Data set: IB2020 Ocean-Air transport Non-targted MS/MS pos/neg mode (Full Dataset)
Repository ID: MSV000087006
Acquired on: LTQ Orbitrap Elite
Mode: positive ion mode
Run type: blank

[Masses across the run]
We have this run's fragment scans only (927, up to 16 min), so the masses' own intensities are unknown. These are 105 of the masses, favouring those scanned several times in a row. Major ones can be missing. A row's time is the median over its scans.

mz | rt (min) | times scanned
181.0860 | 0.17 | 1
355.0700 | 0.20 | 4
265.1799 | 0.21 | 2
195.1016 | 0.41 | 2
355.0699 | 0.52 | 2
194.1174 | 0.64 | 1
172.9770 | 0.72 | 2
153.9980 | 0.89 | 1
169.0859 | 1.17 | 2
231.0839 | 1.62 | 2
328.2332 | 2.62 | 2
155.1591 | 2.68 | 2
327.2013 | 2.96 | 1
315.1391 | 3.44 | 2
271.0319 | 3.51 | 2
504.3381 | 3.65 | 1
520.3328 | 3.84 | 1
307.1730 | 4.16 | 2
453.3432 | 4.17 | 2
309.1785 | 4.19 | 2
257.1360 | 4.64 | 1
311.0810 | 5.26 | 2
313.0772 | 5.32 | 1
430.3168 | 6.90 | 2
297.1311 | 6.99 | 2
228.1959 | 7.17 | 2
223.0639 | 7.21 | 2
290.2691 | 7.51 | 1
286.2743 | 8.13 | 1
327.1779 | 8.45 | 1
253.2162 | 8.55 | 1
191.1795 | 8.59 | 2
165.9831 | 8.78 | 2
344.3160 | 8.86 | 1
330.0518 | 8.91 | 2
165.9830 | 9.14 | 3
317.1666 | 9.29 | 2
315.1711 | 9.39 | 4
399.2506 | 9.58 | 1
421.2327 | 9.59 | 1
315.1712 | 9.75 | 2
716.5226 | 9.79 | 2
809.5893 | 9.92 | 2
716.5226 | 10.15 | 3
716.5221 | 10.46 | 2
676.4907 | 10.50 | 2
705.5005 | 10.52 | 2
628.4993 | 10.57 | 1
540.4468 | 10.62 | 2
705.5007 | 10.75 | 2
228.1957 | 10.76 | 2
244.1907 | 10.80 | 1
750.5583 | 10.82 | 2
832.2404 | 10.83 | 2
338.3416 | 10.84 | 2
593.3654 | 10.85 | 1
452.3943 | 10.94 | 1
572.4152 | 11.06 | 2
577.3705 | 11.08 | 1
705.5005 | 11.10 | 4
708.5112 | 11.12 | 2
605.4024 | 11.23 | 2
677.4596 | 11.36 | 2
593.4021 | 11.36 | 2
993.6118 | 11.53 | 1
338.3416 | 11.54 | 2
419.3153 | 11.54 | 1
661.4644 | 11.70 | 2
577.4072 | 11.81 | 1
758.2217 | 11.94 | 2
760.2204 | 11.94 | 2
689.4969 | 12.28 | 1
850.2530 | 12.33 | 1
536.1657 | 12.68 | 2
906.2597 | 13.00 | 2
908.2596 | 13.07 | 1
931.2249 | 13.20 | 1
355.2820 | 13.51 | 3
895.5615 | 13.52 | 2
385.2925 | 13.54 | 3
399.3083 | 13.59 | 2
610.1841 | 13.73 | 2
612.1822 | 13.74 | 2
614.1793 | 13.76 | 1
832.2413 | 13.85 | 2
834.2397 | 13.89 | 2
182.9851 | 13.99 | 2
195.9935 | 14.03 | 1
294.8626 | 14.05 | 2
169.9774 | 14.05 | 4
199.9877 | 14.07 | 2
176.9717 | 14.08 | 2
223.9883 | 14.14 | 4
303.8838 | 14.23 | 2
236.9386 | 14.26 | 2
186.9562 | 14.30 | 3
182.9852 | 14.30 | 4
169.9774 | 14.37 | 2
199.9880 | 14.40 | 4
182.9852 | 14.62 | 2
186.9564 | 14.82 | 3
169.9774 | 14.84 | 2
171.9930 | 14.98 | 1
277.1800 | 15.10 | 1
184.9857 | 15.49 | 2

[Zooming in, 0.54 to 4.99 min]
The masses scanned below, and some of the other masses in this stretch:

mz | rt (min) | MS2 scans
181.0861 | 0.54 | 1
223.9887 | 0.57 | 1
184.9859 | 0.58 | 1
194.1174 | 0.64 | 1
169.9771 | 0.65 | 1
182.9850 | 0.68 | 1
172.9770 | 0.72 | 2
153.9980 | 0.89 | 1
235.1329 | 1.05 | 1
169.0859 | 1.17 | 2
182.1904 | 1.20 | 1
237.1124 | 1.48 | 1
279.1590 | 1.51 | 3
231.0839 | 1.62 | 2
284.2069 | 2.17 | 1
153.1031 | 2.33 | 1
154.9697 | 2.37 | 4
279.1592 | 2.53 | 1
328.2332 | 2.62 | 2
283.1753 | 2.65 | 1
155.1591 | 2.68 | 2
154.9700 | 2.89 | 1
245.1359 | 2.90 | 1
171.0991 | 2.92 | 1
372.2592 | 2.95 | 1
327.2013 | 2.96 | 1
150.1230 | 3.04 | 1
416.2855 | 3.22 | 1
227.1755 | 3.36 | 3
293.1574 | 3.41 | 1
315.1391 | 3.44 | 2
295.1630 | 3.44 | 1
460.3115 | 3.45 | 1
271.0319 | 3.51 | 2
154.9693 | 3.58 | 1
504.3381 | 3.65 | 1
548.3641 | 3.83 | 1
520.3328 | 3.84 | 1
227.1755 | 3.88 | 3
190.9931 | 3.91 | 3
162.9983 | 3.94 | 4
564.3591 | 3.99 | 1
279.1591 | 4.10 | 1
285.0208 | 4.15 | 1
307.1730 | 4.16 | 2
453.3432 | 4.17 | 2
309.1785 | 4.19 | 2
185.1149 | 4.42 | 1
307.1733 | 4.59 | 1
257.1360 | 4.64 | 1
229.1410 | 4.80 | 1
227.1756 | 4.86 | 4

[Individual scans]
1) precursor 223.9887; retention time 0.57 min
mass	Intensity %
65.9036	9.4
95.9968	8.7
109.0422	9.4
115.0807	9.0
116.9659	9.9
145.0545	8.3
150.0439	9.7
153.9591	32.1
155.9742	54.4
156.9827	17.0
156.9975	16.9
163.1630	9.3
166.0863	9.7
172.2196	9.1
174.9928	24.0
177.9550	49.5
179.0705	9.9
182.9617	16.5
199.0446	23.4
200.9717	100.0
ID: Reads as inorganic or metal-containing ion. (p = 0.80)

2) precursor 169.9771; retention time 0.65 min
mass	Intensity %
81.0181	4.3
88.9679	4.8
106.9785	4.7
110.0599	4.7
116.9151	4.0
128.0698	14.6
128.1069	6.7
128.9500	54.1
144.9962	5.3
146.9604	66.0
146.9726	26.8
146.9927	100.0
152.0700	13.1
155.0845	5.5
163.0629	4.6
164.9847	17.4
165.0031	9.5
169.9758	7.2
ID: Reads as inorganic or metal-containing ion. (p = 0.80)

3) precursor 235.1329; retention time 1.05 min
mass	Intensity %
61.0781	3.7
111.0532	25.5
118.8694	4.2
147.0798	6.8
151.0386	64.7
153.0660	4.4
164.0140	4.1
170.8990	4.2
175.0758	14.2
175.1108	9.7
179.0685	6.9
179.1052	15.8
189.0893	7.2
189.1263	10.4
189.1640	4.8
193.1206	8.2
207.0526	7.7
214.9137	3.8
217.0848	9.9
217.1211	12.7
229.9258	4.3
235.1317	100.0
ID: Tentative composition C14H19O3+. The call may need more than this one scan. (p = 0.84).
Peak formulas, by exact mass:
147.0798: C10H11O+
151.0386: C8H7O3+
175.1108: C12H15O+
179.0685: C10H11O3+
179.1052: C11H15O2+
189.0893: C12H13O2+
189.1263: C13H17O+
193.1206: C12H17O2+
217.1211: C14H17O2+
235.1317: precursor

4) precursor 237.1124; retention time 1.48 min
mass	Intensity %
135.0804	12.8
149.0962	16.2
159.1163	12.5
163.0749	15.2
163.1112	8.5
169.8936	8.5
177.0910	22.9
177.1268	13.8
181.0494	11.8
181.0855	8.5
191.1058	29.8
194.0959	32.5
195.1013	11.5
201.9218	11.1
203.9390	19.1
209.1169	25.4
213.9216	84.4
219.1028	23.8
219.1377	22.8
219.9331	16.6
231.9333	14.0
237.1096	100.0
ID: Tentative composition C13H17O4+.

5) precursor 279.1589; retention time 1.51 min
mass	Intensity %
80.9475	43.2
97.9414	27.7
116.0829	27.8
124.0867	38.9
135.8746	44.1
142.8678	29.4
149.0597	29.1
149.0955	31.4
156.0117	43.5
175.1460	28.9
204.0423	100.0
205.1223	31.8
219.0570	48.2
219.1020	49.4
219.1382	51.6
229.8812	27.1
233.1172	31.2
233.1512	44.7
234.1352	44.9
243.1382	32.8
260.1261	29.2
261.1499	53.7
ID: Ion formula C16H23O4+; adduct and structure open.

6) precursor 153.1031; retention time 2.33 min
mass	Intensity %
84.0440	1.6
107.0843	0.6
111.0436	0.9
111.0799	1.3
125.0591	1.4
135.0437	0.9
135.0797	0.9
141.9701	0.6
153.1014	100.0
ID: Ion formula C8H13N2O+; adduct and structure open.

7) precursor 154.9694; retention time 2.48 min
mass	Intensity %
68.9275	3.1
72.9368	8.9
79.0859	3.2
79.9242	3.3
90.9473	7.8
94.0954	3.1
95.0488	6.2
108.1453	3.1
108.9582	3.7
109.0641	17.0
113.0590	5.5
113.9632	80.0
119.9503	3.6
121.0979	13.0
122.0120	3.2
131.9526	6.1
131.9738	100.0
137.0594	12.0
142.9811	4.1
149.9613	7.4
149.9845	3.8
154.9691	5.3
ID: Reads as inorganic or metal-containing ion. (p = 0.80)

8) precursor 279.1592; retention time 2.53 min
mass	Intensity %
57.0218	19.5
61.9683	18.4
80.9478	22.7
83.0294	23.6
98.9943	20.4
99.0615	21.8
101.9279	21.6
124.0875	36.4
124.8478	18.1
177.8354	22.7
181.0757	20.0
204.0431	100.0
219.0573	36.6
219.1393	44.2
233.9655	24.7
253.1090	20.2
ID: Ion formula C16H23O4+; adduct and structure open. A better scan would help confirm this.

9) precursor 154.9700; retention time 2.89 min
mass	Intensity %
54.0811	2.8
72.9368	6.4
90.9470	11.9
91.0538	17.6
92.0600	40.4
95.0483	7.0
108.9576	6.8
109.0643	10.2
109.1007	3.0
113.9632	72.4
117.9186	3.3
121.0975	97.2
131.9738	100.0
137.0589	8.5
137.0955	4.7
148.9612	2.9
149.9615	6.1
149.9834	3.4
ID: Reads as inorganic or metal-containing ion. (p = 0.80)

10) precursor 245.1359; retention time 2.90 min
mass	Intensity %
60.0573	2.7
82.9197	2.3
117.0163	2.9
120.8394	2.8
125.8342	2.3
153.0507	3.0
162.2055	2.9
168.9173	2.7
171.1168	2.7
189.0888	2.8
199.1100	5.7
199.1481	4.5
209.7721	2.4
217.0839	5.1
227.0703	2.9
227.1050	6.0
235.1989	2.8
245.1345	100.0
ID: Ion formula C10H22NaO5+; adduct and structure open. Another ion of the same compound would help confirm this.

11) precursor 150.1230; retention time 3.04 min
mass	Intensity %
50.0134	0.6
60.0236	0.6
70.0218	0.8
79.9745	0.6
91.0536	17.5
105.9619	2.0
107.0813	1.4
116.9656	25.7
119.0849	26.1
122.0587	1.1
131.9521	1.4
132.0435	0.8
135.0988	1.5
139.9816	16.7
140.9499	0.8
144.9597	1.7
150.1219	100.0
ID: Reads as inorganic or metal-containing ion. A better scan would help confirm this. (p = 0.78)

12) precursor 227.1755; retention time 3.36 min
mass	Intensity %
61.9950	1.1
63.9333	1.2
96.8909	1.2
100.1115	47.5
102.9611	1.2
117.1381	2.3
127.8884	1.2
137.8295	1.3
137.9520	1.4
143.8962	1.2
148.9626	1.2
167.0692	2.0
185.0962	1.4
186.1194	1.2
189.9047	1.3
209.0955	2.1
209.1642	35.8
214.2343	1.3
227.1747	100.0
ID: Ion formula C12H23N2O2+; adduct and structure open. A better scan would help confirm this. (p = 0.97).
Chance of each structure for C12H22N2O2 [M+H]+:
1,8-diazacyclotetradecane-2,7-dione, O=C1CCCCC(=O)NCCCCCCN1, p=16%
something else, p=84%
Peak formulas, by exact mass:
100.1115: C6H14N+
117.1381: C6H17N2+
209.1642: C12H21N2O+
227.1747: precursor

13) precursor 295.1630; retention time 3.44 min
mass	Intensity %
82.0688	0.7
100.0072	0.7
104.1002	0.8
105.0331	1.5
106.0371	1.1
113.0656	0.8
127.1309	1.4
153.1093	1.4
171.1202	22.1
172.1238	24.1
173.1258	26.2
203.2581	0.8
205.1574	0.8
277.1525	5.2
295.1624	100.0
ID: Tentative composition C13H24N2NaO4+. Another ion of the same compound would help confirm this.

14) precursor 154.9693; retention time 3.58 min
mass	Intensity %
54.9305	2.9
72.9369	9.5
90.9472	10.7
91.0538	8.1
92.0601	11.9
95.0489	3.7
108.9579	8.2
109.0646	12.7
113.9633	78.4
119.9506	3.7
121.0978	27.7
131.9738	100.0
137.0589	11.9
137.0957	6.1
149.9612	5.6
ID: Reads as inorganic or metal-containing ion. (p = 0.80)

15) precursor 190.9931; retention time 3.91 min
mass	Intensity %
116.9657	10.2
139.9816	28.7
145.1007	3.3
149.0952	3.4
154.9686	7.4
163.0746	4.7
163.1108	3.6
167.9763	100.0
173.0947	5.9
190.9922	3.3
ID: Reads as inorganic or metal-containing ion. (p = 0.80)

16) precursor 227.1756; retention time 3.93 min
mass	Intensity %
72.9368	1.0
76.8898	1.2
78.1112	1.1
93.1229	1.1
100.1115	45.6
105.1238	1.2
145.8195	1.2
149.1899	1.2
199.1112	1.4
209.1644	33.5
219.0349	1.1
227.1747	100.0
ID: C12H23N2O2+; most likely C12H22N2O2 as [M+H]+. No structure assigned. (p = 0.88).
Chance of each structure for C12H22N2O2 [M+H]+:
1,8-diazacyclotetradeca-7,14-diene-7,14-diol, OC1=NCCCCCC(O)=NCCCCC1, p=24%
1,8-diazacyclotetradecane-2,7-dione, O=C1CCCCC(=O)NCCCCCCN1, p=11%
6-(3,4,5,6-tetrahydro-2H-azepin-7-ylamino)hexanoic acid, O=C(O)CCCCCNC1=NCCCCC1, p=6%
something else, p=59%
Peak formulas, by exact mass:
100.1115: C6H14N+
209.1644: C12H21N2O+
227.1747: precursor

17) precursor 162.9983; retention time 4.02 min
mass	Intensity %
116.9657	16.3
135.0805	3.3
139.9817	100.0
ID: Reads as inorganic or metal-containing ion. (p = 0.80)

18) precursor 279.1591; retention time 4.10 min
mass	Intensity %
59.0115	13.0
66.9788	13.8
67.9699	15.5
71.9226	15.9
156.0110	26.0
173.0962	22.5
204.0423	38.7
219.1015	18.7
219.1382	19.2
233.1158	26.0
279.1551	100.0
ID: Tentative composition C16H23O4+.

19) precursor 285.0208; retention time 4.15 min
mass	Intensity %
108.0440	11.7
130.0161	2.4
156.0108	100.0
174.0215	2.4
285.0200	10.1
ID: Likely Sulfachloropyridazine, Nc1ccc(S(=O)(=O)Nc2ccc(Cl)nn2)cc1 (C10H9ClN4O2S, [M+H]+). (p = 0.89). Likely class: Benzene and substituted derivatives.
Chance of each structure for C10H9ClN4O2S [M+H]+:
Sulfachloropyridazine, Nc1ccc(S(=O)(=O)Nc2ccc(Cl)nn2)cc1, p=89%
Sulfaclozine, Nc1ccc(S(=O)(=O)Nc2cncc(Cl)n2)cc1, p=4%
something else, p=7%
Peak formulas, by exact mass:
108.0440: C6H6NO+
156.0108: C6H6NO2S+ (piece *S(=O)(=O)c1ccc(N)cc1)
285.0200: precursor

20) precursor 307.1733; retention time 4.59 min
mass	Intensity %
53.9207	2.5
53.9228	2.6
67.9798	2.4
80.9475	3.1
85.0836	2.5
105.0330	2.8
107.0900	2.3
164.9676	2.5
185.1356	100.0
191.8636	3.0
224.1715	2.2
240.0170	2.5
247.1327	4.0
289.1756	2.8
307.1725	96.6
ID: Formula candidates: C18H27O2S+, score 0.18.

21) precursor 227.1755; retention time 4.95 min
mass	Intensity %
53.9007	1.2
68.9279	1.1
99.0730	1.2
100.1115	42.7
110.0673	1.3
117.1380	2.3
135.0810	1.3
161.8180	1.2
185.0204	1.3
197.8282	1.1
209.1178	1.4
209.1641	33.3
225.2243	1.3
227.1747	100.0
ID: Tentatively 1,8-diazacyclotetradecane-2,7-dione, O=C1CCCCC(=O)NCCCCCCN1 (C12H22N2O2, [M+H]+). (p = 0.62).
Chance of each structure for C12H22N2O2 [M+H]+:
1,8-diazacyclotetradecane-2,7-dione, O=C1CCCCC(=O)NCCCCCCN1, p=62%
something else, p=38%
Peak formulas, by exact mass:
100.1115: C6H14N+
117.1380: C6H17N2+
209.1641: C12H21N2O+
227.1747: precursor

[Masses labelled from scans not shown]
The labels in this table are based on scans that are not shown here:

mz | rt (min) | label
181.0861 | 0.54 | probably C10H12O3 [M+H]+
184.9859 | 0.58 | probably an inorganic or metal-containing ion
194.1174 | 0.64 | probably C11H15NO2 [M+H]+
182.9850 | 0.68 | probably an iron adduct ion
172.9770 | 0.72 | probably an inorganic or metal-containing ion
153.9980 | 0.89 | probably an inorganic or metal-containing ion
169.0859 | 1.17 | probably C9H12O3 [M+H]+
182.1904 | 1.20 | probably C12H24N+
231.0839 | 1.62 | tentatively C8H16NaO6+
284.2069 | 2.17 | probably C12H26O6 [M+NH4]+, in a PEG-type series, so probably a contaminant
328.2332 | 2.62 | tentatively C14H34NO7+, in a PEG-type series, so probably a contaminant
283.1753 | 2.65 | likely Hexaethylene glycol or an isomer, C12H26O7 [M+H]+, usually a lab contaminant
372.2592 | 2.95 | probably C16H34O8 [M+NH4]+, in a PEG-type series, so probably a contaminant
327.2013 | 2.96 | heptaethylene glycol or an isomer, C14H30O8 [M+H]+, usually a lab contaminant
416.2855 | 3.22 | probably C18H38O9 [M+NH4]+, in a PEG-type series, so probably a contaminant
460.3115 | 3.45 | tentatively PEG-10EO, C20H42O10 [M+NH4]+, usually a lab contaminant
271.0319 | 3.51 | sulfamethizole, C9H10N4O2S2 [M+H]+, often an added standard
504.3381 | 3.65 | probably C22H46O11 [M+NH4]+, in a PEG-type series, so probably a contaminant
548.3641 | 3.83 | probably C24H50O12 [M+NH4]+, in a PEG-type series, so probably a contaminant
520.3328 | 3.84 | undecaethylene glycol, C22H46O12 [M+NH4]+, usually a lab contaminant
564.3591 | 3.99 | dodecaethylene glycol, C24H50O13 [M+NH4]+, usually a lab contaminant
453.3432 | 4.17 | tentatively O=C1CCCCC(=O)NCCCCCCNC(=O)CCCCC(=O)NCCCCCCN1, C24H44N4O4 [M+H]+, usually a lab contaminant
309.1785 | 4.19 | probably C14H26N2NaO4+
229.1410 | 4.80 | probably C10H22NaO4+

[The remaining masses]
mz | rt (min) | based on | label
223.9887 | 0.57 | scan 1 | probably an inorganic or metal-containing ion
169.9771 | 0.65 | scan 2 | probably an inorganic or metal-containing ion
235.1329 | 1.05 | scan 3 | tentatively C14H19O3+
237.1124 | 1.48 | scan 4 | tentatively C13H17O4+
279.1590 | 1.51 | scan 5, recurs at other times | probably C16H23O4+ (perhaps background, or a peak's tail)
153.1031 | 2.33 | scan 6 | probably C8H13N2O+
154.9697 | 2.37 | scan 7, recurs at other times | probably an inorganic or metal-containing ion (perhaps background, or a peak's tail)
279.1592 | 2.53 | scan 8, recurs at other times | probably C16H23O4+ (perhaps background, or a peak's tail)
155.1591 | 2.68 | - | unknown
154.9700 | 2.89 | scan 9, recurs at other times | probably an inorganic or metal-containing ion (perhaps background, or a peak's tail)
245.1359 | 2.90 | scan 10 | probably C10H22NaO5+
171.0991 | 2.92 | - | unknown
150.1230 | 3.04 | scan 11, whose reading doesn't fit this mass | unknown
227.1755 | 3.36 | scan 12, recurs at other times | probably C12H23N2O2+ (perhaps background, or a peak's tail)
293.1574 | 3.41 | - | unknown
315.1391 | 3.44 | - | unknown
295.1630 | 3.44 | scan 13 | tentatively C13H24N2NaO4+
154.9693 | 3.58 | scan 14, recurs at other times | probably an inorganic or metal-containing ion (perhaps background, or a peak's tail)
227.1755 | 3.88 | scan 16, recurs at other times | probably C12H22N2O2 [M+H]+ (perhaps background, or a peak's tail)
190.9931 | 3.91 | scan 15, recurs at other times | probably an inorganic or metal-containing ion (perhaps background, or a peak's tail)
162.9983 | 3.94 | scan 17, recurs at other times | probably an inorganic or metal-containing ion (perhaps background, or a peak's tail)
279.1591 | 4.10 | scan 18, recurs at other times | tentatively C16H23O4+ (perhaps background, or a peak's tail)
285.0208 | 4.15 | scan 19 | likely Sulfachloropyridazine, C10H9ClN4O2S [M+H]+, often an added standard
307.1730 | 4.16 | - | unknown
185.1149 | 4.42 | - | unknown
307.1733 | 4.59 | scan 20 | unknown
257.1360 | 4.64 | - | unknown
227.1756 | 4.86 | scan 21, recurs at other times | tentatively 1,8-diazacyclotetradecane-2,7-dione, C12H22N2O2 [M+H]+, usually a lab contaminant (perhaps background, or a peak's tail)